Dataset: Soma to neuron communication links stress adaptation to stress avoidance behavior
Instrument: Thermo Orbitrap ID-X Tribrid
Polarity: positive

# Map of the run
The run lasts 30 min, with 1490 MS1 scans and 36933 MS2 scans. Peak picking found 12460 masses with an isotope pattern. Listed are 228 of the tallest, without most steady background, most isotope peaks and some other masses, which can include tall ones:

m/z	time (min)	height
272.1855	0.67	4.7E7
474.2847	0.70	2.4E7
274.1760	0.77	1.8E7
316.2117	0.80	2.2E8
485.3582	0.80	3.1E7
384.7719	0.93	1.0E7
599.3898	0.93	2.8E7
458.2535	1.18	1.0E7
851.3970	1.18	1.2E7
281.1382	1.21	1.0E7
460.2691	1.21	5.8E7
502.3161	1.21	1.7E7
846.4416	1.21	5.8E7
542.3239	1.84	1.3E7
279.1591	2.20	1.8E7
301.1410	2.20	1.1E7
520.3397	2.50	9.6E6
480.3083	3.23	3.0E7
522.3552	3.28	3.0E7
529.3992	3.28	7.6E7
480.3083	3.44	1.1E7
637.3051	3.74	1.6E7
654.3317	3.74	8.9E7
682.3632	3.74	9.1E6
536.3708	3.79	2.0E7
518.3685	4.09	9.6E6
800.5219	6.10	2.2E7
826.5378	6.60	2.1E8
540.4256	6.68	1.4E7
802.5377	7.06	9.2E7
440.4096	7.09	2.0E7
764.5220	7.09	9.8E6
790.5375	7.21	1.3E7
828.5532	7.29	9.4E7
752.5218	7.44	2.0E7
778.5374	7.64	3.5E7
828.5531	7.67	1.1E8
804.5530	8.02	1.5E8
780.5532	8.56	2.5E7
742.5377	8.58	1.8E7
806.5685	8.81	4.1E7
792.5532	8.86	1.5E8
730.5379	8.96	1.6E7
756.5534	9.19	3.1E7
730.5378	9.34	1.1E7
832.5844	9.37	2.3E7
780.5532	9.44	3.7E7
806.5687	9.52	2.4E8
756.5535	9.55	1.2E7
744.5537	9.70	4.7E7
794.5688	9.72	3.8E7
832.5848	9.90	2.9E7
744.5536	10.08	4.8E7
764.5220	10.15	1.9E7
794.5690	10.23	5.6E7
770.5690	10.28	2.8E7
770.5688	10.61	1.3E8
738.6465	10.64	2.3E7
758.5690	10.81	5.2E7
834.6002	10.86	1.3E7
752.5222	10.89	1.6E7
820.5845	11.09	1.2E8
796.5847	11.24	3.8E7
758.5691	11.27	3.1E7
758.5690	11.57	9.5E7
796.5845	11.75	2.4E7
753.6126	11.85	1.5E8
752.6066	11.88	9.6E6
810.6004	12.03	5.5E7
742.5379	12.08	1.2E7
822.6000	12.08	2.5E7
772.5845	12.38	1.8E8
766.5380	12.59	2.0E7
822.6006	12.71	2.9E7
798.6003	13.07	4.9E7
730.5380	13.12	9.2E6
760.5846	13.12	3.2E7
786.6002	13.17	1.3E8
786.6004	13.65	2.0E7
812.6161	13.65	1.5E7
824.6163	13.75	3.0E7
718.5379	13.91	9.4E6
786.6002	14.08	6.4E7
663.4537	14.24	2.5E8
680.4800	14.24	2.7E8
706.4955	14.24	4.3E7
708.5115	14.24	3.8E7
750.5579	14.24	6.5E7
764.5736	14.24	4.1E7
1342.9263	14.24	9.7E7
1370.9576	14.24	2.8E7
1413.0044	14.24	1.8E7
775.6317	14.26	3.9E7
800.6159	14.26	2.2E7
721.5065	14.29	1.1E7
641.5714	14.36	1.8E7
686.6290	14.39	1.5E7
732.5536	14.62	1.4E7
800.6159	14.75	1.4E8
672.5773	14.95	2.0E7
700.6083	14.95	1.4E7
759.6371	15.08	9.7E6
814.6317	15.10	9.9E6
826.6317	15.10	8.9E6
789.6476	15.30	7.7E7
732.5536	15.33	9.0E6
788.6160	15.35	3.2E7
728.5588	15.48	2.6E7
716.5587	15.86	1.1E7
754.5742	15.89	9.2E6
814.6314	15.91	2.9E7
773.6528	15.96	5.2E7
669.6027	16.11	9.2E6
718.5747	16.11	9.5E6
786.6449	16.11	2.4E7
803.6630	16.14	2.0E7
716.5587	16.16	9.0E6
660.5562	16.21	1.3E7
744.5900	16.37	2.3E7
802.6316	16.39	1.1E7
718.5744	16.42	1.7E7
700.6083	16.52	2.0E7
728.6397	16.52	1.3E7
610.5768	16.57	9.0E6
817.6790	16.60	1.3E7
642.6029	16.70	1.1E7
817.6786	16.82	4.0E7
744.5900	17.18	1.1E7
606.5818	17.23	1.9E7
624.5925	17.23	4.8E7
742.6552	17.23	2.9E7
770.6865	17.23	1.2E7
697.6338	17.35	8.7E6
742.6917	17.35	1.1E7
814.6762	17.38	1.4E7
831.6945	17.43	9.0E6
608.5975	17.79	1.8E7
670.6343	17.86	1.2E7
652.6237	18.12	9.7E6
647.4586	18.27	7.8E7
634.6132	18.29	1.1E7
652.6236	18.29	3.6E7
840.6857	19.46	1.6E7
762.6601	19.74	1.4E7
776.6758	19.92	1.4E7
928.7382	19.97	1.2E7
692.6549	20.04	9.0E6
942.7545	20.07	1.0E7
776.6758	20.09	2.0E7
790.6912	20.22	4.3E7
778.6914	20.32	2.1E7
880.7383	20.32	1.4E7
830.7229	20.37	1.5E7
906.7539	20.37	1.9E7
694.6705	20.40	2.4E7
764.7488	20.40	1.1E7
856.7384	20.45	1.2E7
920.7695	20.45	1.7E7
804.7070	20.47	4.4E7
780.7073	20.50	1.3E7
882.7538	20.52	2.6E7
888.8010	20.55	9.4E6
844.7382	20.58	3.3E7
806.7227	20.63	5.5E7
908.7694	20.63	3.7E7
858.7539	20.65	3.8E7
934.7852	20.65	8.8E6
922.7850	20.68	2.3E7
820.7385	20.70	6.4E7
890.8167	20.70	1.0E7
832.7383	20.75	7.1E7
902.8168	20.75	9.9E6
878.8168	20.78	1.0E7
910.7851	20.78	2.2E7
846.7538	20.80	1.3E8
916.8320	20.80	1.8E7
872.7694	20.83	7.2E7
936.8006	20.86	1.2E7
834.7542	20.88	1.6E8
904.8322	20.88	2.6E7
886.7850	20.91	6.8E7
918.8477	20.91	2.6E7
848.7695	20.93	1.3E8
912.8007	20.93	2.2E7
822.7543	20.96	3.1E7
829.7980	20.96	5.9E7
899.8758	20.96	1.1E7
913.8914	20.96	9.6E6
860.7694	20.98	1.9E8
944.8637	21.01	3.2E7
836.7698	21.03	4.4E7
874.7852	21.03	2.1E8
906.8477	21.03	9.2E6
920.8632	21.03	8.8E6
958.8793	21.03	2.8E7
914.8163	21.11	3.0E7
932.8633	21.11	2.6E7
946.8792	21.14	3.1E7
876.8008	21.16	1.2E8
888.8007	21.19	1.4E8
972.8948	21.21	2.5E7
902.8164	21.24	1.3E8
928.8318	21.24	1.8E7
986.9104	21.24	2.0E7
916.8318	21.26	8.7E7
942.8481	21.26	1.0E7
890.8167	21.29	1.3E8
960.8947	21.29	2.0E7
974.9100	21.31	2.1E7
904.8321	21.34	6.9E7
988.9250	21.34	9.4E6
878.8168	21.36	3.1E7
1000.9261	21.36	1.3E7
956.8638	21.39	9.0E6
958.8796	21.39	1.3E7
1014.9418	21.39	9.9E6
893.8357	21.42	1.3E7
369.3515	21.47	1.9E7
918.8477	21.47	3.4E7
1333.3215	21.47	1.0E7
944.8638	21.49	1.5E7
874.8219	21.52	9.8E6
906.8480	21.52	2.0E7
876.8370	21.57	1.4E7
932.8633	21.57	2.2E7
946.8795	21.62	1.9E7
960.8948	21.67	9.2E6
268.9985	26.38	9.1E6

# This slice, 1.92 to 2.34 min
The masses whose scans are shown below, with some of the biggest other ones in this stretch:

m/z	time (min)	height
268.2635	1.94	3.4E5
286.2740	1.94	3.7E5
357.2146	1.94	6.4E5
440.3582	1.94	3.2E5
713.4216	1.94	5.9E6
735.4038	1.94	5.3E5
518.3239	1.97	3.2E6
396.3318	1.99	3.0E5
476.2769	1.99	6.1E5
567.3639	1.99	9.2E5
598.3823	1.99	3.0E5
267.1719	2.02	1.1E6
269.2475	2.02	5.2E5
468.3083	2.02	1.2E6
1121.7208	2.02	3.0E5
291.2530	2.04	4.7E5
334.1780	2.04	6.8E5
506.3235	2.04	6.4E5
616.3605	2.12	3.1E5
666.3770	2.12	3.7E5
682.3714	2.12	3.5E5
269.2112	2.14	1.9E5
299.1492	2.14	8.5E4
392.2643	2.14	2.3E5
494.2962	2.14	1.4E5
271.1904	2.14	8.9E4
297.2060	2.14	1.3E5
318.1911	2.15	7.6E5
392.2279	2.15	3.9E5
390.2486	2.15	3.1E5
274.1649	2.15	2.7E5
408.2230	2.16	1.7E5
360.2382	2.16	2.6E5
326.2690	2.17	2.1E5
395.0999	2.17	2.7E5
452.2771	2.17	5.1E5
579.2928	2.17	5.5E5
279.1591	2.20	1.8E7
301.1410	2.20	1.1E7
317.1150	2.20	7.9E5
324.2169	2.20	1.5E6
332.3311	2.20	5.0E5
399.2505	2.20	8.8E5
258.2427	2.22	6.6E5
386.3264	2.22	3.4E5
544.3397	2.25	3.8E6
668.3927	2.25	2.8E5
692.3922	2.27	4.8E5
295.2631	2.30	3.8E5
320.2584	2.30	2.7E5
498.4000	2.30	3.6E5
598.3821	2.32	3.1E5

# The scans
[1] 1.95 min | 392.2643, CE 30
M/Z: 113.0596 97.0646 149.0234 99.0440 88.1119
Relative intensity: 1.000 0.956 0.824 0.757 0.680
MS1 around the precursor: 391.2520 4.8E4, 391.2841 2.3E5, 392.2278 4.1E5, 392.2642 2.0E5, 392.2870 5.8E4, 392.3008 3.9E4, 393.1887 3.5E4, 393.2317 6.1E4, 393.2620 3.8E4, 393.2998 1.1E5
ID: Best ion formula, uncertain: C19H38NO7+. This scan alone may not settle the call. The spectrum may be mixed.
Peaks: 88.1119 C5H14N+; 97.0646 C6H9O+; 99.0440 C5H7O2+; 113.0596 C6H9O2+; 149.0234 C8H5O3+

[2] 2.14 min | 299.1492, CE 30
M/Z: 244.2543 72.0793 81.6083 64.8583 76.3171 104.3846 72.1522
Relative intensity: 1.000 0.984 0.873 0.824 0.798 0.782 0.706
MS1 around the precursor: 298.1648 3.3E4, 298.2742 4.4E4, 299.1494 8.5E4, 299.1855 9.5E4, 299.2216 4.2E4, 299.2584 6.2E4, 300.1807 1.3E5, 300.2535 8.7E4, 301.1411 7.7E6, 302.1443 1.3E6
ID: Best ion formula, uncertain: C15H23O6+. Another ion of the same compound would help confirm this. Some main peaks are unassigned, so the spectrum may be mixed. The spectrum may be mixed.

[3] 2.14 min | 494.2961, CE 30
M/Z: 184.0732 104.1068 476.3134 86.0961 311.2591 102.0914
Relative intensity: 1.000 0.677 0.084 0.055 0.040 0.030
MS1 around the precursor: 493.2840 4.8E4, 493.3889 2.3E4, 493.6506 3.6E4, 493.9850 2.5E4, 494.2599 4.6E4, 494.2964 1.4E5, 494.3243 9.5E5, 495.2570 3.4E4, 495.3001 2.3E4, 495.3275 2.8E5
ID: By mass alone: 104.1068 C5H14NO+, 86.0961 C5H12N+. Possible markers: 104.1068 (choline). The spectrum may be mixed.

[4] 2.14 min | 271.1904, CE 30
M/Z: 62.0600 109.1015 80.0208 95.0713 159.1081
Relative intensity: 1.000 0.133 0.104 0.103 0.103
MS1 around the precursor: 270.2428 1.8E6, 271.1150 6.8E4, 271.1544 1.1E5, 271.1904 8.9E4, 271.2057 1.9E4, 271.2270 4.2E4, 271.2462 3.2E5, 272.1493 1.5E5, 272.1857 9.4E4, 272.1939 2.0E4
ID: Best ion formula, uncertain: C15H27O4+. Another ion of the same compound would help confirm this. Some main peaks are unassigned, so the spectrum may be mixed. The spectrum may be mixed.

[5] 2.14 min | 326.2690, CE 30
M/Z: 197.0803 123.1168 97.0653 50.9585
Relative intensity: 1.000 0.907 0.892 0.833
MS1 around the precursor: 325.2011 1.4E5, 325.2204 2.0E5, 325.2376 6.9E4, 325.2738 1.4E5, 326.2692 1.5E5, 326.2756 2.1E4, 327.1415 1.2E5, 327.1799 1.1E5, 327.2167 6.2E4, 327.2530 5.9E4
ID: Best ion formula, uncertain: C19H36NO3+. Some main peaks are unassigned, so the spectrum may be mixed. The spectrum may be mixed.

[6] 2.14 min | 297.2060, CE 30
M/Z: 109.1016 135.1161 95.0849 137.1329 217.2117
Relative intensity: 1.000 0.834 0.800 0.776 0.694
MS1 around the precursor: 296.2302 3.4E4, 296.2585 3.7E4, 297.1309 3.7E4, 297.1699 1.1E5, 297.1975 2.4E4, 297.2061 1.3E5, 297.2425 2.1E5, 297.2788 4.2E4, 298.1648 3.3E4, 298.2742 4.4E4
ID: Best ion formula, uncertain: C17H29O4+. The spectrum may be mixed.
Peaks: 95.0849 C7H11+; 109.1016 C8H13+; 135.1161 C10H15+; 137.1329 C10H17+

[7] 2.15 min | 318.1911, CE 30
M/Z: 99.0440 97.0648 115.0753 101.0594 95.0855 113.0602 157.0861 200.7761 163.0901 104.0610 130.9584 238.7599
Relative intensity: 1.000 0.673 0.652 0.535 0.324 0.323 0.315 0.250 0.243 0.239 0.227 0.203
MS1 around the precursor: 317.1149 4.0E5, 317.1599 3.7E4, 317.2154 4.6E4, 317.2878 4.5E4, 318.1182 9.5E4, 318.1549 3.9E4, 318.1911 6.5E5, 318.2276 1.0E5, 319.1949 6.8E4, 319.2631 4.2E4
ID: Best ion formula, uncertain: C15H28NO6+.
Peaks: 95.0855 C7H11+; 97.0648 C6H9O+; 99.0440 C5H7O2+; 101.0594 C5H9O2+; 104.0610 C8H8+•; 113.0602 C6H9O2+; 115.0753 C6H11O2+; 157.0861 C8H13O3+

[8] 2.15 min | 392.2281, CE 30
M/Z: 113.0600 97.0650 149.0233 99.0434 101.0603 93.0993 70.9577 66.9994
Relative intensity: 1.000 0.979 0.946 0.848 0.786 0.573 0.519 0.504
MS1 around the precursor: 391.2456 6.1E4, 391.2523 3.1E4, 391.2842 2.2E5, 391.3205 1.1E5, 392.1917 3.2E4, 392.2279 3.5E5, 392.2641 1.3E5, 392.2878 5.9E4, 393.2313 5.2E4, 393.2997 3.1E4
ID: Best ion formula, uncertain: C18H34NO8+. This scan alone may not settle the call.
Peaks: 97.0650 C6H9O+; 99.0434 C5H7O2+; 101.0603 C5H9O2+; 113.0600 C6H9O2+; 149.0233 C8H5O3+

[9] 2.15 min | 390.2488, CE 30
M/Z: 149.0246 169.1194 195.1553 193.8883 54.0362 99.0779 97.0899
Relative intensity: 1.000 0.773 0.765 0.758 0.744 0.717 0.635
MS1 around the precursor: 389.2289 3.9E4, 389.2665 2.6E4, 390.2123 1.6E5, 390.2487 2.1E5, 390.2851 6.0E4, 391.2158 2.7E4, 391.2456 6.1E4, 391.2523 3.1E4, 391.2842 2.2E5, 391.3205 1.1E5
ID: Best ion formula, uncertain: C19H36NO7+. This scan alone may not settle the call. Some main peaks are unassigned, so the spectrum may be mixed. The spectrum may be mixed.

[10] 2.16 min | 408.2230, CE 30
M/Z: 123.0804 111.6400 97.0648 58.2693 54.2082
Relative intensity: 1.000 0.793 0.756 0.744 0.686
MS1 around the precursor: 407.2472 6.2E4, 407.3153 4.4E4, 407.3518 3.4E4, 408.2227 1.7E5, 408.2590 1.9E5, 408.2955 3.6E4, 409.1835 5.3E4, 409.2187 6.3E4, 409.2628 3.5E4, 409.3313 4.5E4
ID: Best ion formula, uncertain: C18H34NO9+. Another ion of the same compound would help confirm this. Some main peaks are unassigned, so the spectrum may be mixed. The spectrum may be mixed.

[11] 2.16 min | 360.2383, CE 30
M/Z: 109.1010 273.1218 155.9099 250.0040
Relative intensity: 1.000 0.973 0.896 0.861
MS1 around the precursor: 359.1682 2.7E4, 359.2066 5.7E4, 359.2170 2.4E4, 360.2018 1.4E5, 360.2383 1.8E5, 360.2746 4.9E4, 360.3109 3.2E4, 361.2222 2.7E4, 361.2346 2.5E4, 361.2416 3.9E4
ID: Best ion formula, uncertain: C18H34NO6+. This scan alone may not settle the call. The spectrum may be mixed.

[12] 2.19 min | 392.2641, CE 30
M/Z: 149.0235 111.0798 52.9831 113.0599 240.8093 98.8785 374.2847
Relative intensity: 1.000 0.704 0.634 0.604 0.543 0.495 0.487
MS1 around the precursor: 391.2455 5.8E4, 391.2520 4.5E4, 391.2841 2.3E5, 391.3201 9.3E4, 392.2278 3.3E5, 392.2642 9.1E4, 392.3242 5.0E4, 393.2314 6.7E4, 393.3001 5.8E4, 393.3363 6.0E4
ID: Best ion formula, uncertain: C19H38NO7+. This scan alone may not settle the call. The spectrum may be mixed.
Peaks: 111.0798 C7H11O+; 113.0599 C6H9O2+; 149.0235 C8H5O3+

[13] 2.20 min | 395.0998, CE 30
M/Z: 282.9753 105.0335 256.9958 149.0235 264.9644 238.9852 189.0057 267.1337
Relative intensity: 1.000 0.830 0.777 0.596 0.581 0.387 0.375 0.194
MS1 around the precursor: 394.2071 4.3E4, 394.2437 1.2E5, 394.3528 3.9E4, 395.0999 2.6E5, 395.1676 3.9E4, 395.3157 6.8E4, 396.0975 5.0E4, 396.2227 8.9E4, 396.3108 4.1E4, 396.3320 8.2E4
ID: Tentative formulas, best first: C18H20ClN2O6+ 0.22. The spectrum may be mixed.

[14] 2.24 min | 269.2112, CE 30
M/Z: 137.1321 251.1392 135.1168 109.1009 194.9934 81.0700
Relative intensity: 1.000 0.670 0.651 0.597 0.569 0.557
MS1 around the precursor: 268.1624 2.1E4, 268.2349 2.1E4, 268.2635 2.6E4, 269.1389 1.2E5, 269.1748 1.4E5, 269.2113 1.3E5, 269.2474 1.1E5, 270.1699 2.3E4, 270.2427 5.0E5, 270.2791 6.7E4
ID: Composition C16H29O3+; not identified further. This scan alone may not settle the call. The spectrum may be mixed.
Peaks: 81.0700 C6H9+; 109.1009 C8H13+; 135.1168 C10H15+; 137.1321 C10H17+

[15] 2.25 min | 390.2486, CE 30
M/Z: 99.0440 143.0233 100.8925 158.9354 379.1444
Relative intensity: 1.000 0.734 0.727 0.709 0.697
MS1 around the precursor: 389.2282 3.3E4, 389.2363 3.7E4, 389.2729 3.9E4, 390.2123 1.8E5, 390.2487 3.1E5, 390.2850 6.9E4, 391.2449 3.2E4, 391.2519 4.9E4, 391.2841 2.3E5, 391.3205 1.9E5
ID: Best ion formula, uncertain: C19H36NO7+. This scan alone may not settle the call. Some main peaks are unassigned, so the spectrum may be mixed.

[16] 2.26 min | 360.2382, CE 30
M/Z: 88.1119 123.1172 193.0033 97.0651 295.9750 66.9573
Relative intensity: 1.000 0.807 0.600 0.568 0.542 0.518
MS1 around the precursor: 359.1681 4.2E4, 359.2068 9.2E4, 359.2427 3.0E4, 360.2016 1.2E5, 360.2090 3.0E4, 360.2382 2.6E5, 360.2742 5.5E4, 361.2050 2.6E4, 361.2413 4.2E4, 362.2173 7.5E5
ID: Composition C18H34NO6+; not identified further. This scan alone may not settle the call.
Peaks: 88.1119 C5H14N+; 97.0651 C6H9O+; 123.1172 C9H15+

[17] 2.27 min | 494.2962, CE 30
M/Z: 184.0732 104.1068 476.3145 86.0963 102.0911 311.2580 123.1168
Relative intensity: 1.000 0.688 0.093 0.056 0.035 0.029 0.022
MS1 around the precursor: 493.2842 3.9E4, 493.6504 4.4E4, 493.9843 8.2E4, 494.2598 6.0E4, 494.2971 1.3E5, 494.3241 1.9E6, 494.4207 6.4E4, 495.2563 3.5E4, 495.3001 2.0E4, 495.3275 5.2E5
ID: By mass alone: 104.1068 C5H14NO+, 86.0963 C5H12N+. Possible markers: 104.1068 (choline). The spectrum may be mixed.

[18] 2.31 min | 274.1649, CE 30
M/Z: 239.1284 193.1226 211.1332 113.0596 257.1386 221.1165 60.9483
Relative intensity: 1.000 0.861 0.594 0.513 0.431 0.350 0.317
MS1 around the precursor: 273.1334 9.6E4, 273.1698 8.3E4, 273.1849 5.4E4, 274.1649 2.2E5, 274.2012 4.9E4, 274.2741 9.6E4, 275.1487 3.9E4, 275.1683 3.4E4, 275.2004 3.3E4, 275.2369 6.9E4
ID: C13H24NO5+; most likely C13H20O5 as [M+NH4]+. No structure assigned.
Peaks: 113.0596 C6H9O2+; 193.1226 C12H17O2+; 211.1332 C12H19O3+; 221.1165 C13H17O3+; 257.1386 C13H21O5+

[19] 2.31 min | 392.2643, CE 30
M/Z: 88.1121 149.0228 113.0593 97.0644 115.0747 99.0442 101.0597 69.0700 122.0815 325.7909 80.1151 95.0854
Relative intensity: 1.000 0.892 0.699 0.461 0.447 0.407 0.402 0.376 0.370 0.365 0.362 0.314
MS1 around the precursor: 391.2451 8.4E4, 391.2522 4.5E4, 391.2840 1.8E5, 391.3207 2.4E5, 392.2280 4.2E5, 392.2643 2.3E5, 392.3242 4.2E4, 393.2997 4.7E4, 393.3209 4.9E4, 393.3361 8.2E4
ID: Best ion formula, uncertain: C19H38NO7+. The spectrum may be mixed.
Peaks: 69.0700 C5H9+; 88.1121 C5H14N+; 95.0854 C7H11+; 97.0644 C6H9O+; 99.0442 C5H7O2+; 101.0597 C5H9O2+; 113.0593 C6H9O2+; 115.0747 C6H11O2+; 122.0815 C4H12NO3+; 149.0228 C8H5O3+

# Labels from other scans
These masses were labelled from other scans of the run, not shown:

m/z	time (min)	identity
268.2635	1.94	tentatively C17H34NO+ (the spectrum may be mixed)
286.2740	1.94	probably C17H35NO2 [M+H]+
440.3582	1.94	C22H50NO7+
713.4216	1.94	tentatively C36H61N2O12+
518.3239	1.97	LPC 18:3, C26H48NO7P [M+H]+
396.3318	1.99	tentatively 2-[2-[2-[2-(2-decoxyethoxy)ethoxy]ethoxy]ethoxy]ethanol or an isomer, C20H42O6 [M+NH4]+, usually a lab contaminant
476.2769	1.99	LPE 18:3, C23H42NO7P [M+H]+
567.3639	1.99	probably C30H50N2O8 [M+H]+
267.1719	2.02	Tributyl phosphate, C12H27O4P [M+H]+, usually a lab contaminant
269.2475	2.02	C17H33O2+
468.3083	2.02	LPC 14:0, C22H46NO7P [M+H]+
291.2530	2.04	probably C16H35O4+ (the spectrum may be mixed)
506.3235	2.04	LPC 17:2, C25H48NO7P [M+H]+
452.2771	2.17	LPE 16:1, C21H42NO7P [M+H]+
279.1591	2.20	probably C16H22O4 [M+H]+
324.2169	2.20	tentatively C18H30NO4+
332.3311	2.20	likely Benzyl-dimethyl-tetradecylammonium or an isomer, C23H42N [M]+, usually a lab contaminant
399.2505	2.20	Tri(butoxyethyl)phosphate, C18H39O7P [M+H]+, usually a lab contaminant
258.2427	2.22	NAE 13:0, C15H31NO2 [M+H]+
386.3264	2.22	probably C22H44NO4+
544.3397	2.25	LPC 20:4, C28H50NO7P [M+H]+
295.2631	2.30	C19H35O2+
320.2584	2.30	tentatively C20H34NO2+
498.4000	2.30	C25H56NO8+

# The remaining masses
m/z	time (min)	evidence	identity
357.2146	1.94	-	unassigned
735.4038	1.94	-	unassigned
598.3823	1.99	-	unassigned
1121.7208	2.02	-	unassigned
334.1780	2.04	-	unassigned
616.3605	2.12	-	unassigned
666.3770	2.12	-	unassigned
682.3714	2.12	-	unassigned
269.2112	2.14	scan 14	probably C16H29O3+ (the spectrum may be mixed)
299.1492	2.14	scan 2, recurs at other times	tentatively C15H23O6+ (the spectrum may be mixed) (perhaps background, or a peak's tail)
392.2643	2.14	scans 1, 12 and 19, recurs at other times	tentatively C19H38NO7+ (the spectrum may be mixed) (perhaps background, or a peak's tail)
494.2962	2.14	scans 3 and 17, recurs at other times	unassigned (perhaps background, or a peak's tail)
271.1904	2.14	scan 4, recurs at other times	tentatively C15H27O4+ (the spectrum may be mixed) (perhaps background, or a peak's tail)
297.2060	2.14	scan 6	tentatively C17H29O4+ (the spectrum may be mixed)
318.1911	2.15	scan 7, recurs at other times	tentatively C15H28NO6+ (perhaps background, or a peak's tail)
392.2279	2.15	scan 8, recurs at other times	tentatively C18H34NO8+ (perhaps background, or a peak's tail)
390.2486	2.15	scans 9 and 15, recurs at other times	tentatively C19H36NO7+ (the spectrum may be mixed) (perhaps background, or a peak's tail)
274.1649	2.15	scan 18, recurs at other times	probably C13H20O5 [M+NH4]+ (perhaps background, or a peak's tail)
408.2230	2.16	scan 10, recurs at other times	tentatively C18H34NO9+ (the spectrum may be mixed) (perhaps background, or a peak's tail)
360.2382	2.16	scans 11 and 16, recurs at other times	tentatively C18H34NO6+ (the spectrum may be mixed) (perhaps background, or a peak's tail)
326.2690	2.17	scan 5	tentatively C19H36NO3+ (the spectrum may be mixed)
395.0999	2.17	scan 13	unassigned
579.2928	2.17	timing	probably [2M+Na]+ of the molecule that gives 279.1591 (C16H22O4)
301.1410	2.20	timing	probably [M+Na]+ of the molecule that gives 279.1591 (C16H22O4)
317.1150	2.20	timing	probably [M+K]+ of the molecule that gives 279.1591 (C16H22O4)
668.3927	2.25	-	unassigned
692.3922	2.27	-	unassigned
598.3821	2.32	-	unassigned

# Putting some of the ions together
- At 2.20 min, 4 masses probably come from one molecule, C16H22O4: 279.1591 [M+H]+, 301.1410 [M+Na]+, 317.1150 [M+K]+ and 579.2928 [2M+Na]+.